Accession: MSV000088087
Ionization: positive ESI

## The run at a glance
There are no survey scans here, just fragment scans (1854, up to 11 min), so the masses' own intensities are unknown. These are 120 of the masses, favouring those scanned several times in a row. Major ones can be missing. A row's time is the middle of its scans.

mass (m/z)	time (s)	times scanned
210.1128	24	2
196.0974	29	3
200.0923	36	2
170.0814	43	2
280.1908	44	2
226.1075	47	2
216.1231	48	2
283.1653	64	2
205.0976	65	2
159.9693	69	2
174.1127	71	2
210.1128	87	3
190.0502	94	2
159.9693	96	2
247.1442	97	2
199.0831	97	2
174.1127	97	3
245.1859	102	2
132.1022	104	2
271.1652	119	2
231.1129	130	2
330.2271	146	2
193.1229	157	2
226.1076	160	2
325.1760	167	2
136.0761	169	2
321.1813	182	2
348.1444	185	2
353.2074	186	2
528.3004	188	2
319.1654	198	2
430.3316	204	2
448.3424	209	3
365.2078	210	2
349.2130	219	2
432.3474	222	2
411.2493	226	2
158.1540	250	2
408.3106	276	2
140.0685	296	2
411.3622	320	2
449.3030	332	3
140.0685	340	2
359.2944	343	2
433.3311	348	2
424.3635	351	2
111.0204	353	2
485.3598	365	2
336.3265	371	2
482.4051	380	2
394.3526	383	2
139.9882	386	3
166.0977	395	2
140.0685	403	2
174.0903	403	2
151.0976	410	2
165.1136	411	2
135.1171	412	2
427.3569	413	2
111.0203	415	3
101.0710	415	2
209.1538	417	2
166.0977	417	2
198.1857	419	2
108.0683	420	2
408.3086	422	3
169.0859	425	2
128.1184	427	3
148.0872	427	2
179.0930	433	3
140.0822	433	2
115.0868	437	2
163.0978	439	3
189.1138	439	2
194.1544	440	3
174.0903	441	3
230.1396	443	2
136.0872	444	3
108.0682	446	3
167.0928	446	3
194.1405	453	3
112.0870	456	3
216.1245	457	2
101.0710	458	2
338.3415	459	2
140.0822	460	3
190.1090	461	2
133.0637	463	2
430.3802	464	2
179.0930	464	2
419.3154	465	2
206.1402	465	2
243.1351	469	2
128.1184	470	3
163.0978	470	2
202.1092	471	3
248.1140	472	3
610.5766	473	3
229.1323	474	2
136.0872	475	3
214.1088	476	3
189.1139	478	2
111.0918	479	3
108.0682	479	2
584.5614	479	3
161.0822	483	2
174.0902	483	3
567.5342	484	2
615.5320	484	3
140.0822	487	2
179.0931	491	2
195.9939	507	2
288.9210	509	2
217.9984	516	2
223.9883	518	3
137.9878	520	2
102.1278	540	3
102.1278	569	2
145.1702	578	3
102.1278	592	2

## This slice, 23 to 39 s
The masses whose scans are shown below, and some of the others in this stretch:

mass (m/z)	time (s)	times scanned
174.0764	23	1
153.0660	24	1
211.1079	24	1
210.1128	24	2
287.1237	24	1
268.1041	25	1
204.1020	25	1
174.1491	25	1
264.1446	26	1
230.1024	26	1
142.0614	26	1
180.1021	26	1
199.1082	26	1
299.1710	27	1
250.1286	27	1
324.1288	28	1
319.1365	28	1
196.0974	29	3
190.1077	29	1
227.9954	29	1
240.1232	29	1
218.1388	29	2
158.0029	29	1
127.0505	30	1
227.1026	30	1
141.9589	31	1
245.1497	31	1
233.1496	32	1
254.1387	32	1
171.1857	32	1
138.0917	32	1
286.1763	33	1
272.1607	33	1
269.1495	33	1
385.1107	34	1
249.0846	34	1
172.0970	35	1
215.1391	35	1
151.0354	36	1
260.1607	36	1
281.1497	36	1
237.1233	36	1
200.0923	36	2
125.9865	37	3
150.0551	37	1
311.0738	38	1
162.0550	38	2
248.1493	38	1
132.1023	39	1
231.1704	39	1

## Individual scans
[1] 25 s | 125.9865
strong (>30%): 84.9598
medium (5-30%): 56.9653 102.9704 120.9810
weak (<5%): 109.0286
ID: Probably not a sample metabolite as such: calcium adduct ion, CaC3H4NO2+. (p = 0.65)

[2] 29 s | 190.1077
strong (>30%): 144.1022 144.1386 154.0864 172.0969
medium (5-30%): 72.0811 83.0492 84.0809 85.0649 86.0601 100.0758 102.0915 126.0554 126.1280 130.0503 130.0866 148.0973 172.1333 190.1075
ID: The ion is C8H16NO4+. (p = 1.00).
Peak assignments: 72.0811 = C4H10N+ | 83.0492 = C5H7O+ | 84.0809 = C5H10N+ | 85.0649 = C5H9O+ | 86.0601 = C4H8NO+ | 100.0758 = C5H10NO+ (C3H6O3 lost) | 102.0915 = C5H12NO+ (C3H4O3 lost) | 126.0554 = C6H8NO2+ | 130.0503 = C5H8NO3+ (C3H8O lost) | 130.0866 = C6H12NO2+ (C2H4O2 lost) | 144.1022 = C7H14NO2+ (CH2O2 lost) | 148.0973 = C6H14NO3+ (C2H2O lost) | 154.0864 = C8H12NO2+ (2 H2O lost) | 172.0969 = C8H14NO3+ (H2O lost) | 190.1075 = precursor

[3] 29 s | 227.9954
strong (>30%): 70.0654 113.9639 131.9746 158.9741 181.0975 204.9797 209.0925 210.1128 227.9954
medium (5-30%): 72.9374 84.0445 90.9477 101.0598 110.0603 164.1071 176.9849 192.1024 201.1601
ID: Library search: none. No formula scored well.

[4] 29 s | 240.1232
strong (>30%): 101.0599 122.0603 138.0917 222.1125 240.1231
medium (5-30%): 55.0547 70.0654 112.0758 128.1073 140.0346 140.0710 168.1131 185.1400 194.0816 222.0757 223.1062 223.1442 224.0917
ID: The ion is C12H18NO4+. (p = 0.99).
Peak assignments: 55.0547 = C4H7+ | 70.0654 = C4H8N+ | 101.0599 = C5H9O2+ | 112.0758 = C6H10NO+ | 122.0603 = C7H8NO+ | 128.1073 = C7H14NO+ | 138.0917 = C8H12NO+ | 140.0346 = C6H6NO3+ | 140.0710 = C7H10NO2+ | 194.0816 = C10H12NO3+ (C2H6O lost) | 222.1125 = C12H16NO3+ (H2O lost) | 224.0917 = C11H14NO4+ (CH4 lost) | 240.1231 = precursor

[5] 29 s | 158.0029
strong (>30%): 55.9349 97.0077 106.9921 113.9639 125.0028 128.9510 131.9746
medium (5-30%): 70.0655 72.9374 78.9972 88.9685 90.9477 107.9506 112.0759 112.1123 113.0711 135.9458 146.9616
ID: Reads as inorganic or metal-containing ion. (p = 0.80)

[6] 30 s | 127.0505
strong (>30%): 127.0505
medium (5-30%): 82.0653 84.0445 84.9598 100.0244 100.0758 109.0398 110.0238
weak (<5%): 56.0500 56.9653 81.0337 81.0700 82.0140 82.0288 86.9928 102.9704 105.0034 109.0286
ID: Likely Thymine, Cc1cnc(O)nc1O (C5H6N2O2, [M+H]+).

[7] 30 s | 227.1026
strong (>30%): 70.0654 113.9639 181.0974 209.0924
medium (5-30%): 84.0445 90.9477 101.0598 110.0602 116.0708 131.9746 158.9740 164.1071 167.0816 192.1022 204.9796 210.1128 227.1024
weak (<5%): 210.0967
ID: Likely Cyclo(Pro-Glu), O=C(O)CCC1NC(=O)C2CCCN2C1=O or a close isomer (C10H14N2O4, [M+H]+). (p = 0.73). Class: Carboxylic acids and derivatives.
Peak assignments: 70.0654 = C4H8N+ | 84.0445 = C4H6NO+ | 101.0598 = C5H9O2+ | 110.0602 = C6H8NO+ | 116.0708 = C5H10NO2+ | 167.0816 = C8H11N2O2+ (C2H4O2 lost) | 181.0974 = C9H13N2O2+ (CH2O2 lost) | 209.0924 = C10H13N2O3+ (H2O lost) | 227.1024 = precursor

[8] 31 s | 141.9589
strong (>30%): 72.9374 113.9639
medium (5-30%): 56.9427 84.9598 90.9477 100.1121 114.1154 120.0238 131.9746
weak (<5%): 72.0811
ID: Reads as inorganic or metal-containing ion. (p = 0.80)

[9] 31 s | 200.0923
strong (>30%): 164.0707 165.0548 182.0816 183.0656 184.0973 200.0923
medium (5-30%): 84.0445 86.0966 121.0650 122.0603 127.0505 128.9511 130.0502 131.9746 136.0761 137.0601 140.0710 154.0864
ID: C9H14NO4+; most likely C9H13NO4 as [M+H]+. No structure assigned. (p = 0.75).
Peak assignments: 84.0445 = C4H6NO+ | 86.0966 = C5H12N+ | 121.0650 = C8H9O+ (CH5NO3 lost) | 122.0603 = C7H8NO+ (C2H6O3 lost) | 130.0502 = C5H8NO3+ (C4H6O lost) | 136.0761 = C8H10NO+ (CH2O2 + H2O lost) | 137.0601 = C8H9O2+ (CH5NO2 lost) | 140.0710 = C7H10NO2+ (C2H4O2 lost) | 154.0864 = C8H12NO2+ (CH2O2 lost) | 164.0707 = C9H10NO2+ (2 H2O lost) | 165.0548 = C9H9O3+ (H2O + NH3 lost) | 182.0816 = C9H12NO3+ (H2O lost) | 183.0656 = C9H11O4+ (NH3 lost) | 200.0923 = precursor

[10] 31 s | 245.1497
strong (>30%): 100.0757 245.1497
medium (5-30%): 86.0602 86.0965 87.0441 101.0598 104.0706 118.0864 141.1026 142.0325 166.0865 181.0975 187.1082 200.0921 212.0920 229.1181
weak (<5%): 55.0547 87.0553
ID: The ion is C11H21N2O4+. (p = 0.99). Class: Carboxylic acids and derivatives.
Peak assignments: 55.0547 = C4H7+ | 86.0602 = C4H8NO+ | 86.0965 = C5H12N+ | 87.0441 = C4H7O2+ | 87.0553 = C3H7N2O+ | 100.0757 = C5H10NO+ | 101.0598 = C5H9O2+ | 104.0706 = C4H10NO2+ | 118.0864 = C5H12NO2+ | 141.1026 = C7H13N2O+ | 166.0865 = C9H12NO2+ | 181.0975 = C9H13N2O2+ | 187.1082 = C8H15N2O3+ (C3H6O lost) | 200.0921 = C9H14NO4+ (C2H7N lost) | 229.1181 = C10H17N2O4+ (CH4 lost) | 245.1497 = precursor

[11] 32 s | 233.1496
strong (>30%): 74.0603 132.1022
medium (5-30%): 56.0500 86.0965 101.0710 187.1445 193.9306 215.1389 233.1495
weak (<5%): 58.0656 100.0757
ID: C10H21N2O4+; most likely C10H20N2O4 as [M+H]+. No structure assigned. (p = 0.96). Class: Carboxylic acids and derivatives.
Peak assignments: 56.0500 = C3H6N+ | 58.0656 = C3H8N+ | 74.0603 = C3H8NO+ | 86.0965 = C5H12N+ | 100.0757 = C5H10NO+ | 101.0710 = C4H9N2O+ | 132.1022 = C6H14NO2+ | 187.1445 = C9H19N2O2+ (CH2O2 lost) | 215.1389 = C10H19N2O3+ (H2O lost) | 233.1495 = precursor

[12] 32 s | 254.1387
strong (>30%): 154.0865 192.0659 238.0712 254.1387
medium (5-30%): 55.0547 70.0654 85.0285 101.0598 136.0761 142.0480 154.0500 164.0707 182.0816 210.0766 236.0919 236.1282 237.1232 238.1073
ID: Best ion formula, uncertain: C13H20NO4+. (p = 0.59).
Peak assignments: 55.0547 = C4H7+ | 70.0654 = C4H8N+ | 85.0285 = C4H5O2+ | 101.0598 = C5H9O2+ | 136.0761 = C8H10NO+ | 154.0500 = C7H8NO3+ | 154.0865 = C8H12NO2+ | 164.0707 = C9H10NO2+ (C4H10O2 lost) | 182.0816 = C9H12NO3+ (C4H8O lost) | 192.0659 = C10H10NO3+ | 210.0766 = C10H12NO4+ (C3H8 lost) | 236.1282 = C13H18NO3+ (H2O lost) | 238.1073 = C12H16NO4+ (CH4 lost) | 254.1387 = precursor

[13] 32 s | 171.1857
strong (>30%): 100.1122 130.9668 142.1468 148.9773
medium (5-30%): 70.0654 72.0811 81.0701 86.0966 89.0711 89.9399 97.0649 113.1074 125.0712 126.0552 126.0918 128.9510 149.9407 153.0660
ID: C10H23N2+; most likely C10H22N2 as [M+H]+. No structure assigned. Some main peaks are unassigned, so the spectrum may be mixed.

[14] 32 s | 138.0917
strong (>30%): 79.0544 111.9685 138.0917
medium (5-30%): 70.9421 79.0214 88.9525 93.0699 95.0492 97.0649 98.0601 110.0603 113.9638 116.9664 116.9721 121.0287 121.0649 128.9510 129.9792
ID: Best ion formula, uncertain: C8H12NO+. This scan alone may not settle the call.

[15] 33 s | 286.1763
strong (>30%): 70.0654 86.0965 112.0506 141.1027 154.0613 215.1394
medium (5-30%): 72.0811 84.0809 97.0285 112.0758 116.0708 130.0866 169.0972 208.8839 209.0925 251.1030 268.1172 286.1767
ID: C13H24N3O4+; most likely C13H23N3O4 as [M+H]+. No structure assigned. (p = 0.74).
Ranked candidates for C13H23N3O4 [M+H]+: Leu-Pro-Gly, CC(C)CC(N)C(=O)N1CCCC1C(=O)NCC(=O)O (6%) | CCCC(NC(=O)C1CCCN1C(=O)C(C)N)C(=O)O (in silico) (4%) | Ala-Pro-Val, CC(N)C(=O)N1CCCC1C(=O)NC(C(=O)O)C(C)C (3%) | other (87%)
Peak assignments: 70.0654 = C4H8N+ | 72.0811 = C4H10N+ | 84.0809 = C5H10N+ | 86.0965 = C5H12N+ | 97.0285 = C5H5O2+ | 112.0506 = C4H6N3O+ | 112.0758 = C6H10NO+ | 116.0708 = C5H10NO2+ | 130.0866 = C6H12NO2+ | 141.1027 = C7H13N2O+ | 154.0613 = C6H8N3O2+ | 169.0972 = C8H13N2O2+ | 209.0925 = C10H13N2O3+ | 215.1394 = C10H19N2O3+ (C3H5NO lost) | 286.1767 = precursor

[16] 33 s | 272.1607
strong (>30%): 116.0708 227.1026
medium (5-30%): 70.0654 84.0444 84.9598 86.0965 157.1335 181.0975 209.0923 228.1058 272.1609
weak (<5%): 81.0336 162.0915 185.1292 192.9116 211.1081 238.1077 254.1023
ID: C12H22N3O4+; most likely C12H21N3O4 as [M+H]+. No structure assigned. (p = 0.82).
Peak assignments: 70.0654 = C4H8N+ | 81.0336 = C5H5O+ | 84.0444 = C4H6NO+ | 86.0965 = C5H12N+ | 116.0708 = C5H10NO2+ | 157.1335 = C8H17N2O+ | 162.0915 = C10H12NO+ | 181.0975 = C9H13N2O2+ (C3H9NO2 lost) | 185.1292 = C9H17N2O2+ (C3H5NO2 lost) | 209.0923 = C10H13N2O3+ | 211.1081 = C10H15N2O3+ (C2H7NO lost) | 227.1026 = C10H15N2O4+ (C2H7N lost) | 272.1609 = precursor

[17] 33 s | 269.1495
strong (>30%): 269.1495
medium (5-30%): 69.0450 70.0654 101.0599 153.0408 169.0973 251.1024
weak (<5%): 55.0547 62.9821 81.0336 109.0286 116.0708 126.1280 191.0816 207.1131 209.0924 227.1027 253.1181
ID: C13H21N2O4+; most likely C13H20N2O4 as [M+H]+. No structure assigned. This scan alone may not settle the call. (p = 0.72).
Peak assignments: 55.0547 = C4H7+ | 69.0450 = C3H5N2+ | 70.0654 = C4H8N+ | 81.0336 = C5H5O+ | 101.0599 = C5H9O2+ | 109.0286 = C6H5O2+ | 116.0708 = C5H10NO2+ | 126.1280 = C8H16N+ | 169.0973 = C8H13N2O2+ | 191.0816 = C10H11N2O2+ | 207.1131 = C11H15N2O2+ (C2H6O2 lost) | 209.0924 = C10H13N2O3+ (C3H8O lost) | 227.1027 = C10H15N2O4+ (C3H6 lost) | 253.1181 = C12H17N2O4+ (CH4 lost) | 269.1495 = precursor

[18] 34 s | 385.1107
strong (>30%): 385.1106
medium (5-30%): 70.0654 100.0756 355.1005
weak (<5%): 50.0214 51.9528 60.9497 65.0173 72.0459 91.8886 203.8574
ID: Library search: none. No formula scored well. Losses from the precursor: CH2O to 355.1005. Low-mass fragments fit 100.0756 C5H10NO+, 70.0654 C4H8N+. Commonly read as 70.0654 (proline immonium), though other structures fit.

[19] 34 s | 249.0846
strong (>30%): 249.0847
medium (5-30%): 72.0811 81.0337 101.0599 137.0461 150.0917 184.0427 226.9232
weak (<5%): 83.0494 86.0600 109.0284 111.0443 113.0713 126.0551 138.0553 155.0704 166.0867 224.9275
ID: Comes out with scan 7, and together they fit one molecule, C10H14N2O4, as [M+H]+ there and [M+Na]+ here. That would make the ion C10H14N2NaO4+.
Peak assignments: 72.0811 = C4H10N+ | 81.0337 = C5H5O+ | 83.0494 = C5H7O+ | 86.0600 = C4H8NO+ | 101.0599 = C5H9O2+ | 109.0284 = C6H5O2+ | 111.0443 = C6H7O2+ | 113.0713 = C5H9N2O+ | 126.0551 = C6H8NO2+ | 138.0553 = C7H8NO2+ | 150.0917 = C9H12NO+ (CH2NNaO3 lost) | 155.0704 = C8H11O3+ (C2H3N2NaO lost) | 166.0867 = C9H12NO2+ (CH2NNaO2 lost) | 249.0847 = precursor

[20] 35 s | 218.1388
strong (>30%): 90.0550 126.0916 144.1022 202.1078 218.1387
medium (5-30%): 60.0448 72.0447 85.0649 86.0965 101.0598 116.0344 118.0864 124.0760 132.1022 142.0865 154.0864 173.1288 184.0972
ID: The ion is C10H20NO4+. (p = 1.00). Class: Carboxylic acids and derivatives.
Peak assignments: 60.0448 = C2H6NO+ | 72.0447 = C3H6NO+ | 85.0649 = C5H9O+ | 86.0965 = C5H12N+ | 90.0550 = C3H8NO2+ | 101.0598 = C5H9O2+ | 116.0344 = C4H6NO3+ | 118.0864 = C5H12NO2+ | 124.0760 = C7H10NO+ | 126.0916 = C7H12NO+ (C3H8O3 lost) | 132.1022 = C6H14NO2+ (C4H6O2 lost) | 142.0865 = C7H12NO2+ (C3H8O2 lost) | 144.1022 = C7H14NO2+ (C3H6O2 lost) | 154.0864 = C8H12NO2+ | 184.0972 = C9H14NO3+ | 202.1078 = C9H16NO4+ (CH4 lost) | 218.1387 = precursor

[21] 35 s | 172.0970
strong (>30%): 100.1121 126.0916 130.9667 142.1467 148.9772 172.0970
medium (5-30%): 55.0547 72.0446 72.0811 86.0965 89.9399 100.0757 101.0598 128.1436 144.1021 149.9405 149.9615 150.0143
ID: The ion is C8H14NO3+. (p = 0.98).
Peak assignments: 55.0547 = C4H7+ | 72.0446 = C3H6NO+ | 72.0811 = C4H10N+ | 86.0965 = C5H12N+ (C3H2O3 lost) | 100.0757 = C5H10NO+ (C3H4O2 lost) | 100.1121 = C6H14N+ (C2O3 lost) | 101.0598 = C5H9O2+ (C3H5NO lost) | 126.0916 = C7H12NO+ (CH2O2 lost) | 144.1021 = C7H14NO2+ (CO lost) | 172.0970 = precursor

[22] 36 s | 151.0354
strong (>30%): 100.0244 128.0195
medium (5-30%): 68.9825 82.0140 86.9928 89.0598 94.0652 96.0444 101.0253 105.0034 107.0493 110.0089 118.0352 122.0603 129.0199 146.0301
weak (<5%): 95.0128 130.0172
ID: Probably not a sample metabolite as such: magnesium adduct ion, MgC5H7N2O2+. (p = 0.79)

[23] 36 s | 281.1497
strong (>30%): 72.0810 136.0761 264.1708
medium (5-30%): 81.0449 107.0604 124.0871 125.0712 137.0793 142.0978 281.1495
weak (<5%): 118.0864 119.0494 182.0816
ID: [M+H]+ of C14H20N2O4; a weak lead is Val-Tyr, CC(C)C(N)C(=O)NC(Cc1ccc(O)cc1)C(=O)O or something close to it. (p = 0.66). Class: Carboxylic acids and derivatives.
Ranked candidates for C14H20N2O4 [M+H]+: Val-Tyr, CC(C)C(N)C(=O)NC(Cc1ccc(O)cc1)C(=O)O (21%) | Tyrosyl-Valine, CC(C)C(NC(=O)C(N)Cc1ccc(O)cc1)C(=O)O (5%) | other (74%)
Peak assignments: 72.0810 = C4H10N+ | 81.0449 = C4H5N2+ | 107.0604 = C6H7N2+ | 118.0864 = C5H12NO2+ | 119.0494 = C8H7O+ | 125.0712 = C6H9N2O+ | 136.0761 = C8H10NO+ | 182.0816 = C9H12NO3+ (C5H9NO lost) | 281.1495 = precursor

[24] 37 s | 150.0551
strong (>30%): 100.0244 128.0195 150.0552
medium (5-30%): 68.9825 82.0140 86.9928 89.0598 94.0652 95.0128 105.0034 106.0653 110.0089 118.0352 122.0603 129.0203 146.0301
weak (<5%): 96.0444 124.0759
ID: Best ion formula, uncertain: C8H8NO2+. This scan alone may not settle the call. Some main peaks are unassigned, so the spectrum may be mixed.

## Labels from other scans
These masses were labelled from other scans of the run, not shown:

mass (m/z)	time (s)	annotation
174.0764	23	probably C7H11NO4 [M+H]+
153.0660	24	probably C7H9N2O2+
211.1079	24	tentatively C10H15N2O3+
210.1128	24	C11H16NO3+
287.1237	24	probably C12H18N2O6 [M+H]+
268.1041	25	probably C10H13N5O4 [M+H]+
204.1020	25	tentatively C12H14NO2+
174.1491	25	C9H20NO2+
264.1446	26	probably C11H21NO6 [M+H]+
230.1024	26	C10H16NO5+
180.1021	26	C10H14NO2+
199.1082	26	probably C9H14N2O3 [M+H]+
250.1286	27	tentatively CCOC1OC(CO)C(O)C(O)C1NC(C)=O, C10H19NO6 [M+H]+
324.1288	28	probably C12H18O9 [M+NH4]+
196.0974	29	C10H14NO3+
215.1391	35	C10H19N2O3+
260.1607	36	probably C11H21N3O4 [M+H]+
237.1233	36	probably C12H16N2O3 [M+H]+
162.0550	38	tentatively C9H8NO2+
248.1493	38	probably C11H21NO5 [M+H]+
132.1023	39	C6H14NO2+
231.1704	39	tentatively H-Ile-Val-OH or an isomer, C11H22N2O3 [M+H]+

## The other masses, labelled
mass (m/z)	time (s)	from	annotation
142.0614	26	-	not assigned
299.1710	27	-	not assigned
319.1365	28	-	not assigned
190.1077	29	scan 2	C8H16NO4+
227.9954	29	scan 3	not assigned
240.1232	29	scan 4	C12H18NO4+
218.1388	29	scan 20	C10H20NO4+
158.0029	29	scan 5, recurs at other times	probably an inorganic or metal-containing ion (perhaps background, or a peak's tail)
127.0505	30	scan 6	likely Thymine, C5H6N2O2 [M+H]+
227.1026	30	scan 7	likely Cyclo(Pro-Glu) or an isomer, C10H14N2O4 [M+H]+
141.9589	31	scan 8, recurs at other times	probably an inorganic or metal-containing ion (perhaps background, or a peak's tail)
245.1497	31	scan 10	C11H21N2O4+
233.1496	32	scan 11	probably C10H20N2O4 [M+H]+
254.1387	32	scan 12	tentatively C13H20NO4+
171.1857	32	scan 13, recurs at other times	probably C10H22N2 [M+H]+ (the spectrum may be mixed) (perhaps background, or a peak's tail)
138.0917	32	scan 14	tentatively C8H12NO+
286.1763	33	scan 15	probably C13H23N3O4 [M+H]+
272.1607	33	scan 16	probably C12H21N3O4 [M+H]+
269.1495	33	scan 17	probably C13H20N2O4 [M+H]+
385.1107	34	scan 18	not assigned
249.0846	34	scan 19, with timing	probably [M+Na]+ of the molecule that gives 227.1026 (likely Cyclo(Pro-Glu) or an isomer)
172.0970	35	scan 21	C8H14NO3+
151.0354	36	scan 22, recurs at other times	probably a magnesium adduct ion (perhaps background, or a peak's tail)
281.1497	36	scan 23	tentatively Val-Tyr or an isomer, C14H20N2O4 [M+H]+
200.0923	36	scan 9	probably C9H13NO4 [M+H]+
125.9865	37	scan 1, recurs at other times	probably a calcium adduct ion (perhaps background, or a peak's tail)
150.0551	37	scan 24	tentatively C8H8NO2+ (the spectrum may be mixed)
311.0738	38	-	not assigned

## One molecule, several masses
- At 30 s, 2 masses probably come from one molecule, likely Cyclo(Pro-Glu) or an isomer (C10H14N2O4): 227.1026 [M+H]+ and 249.0846 [M+Na]+.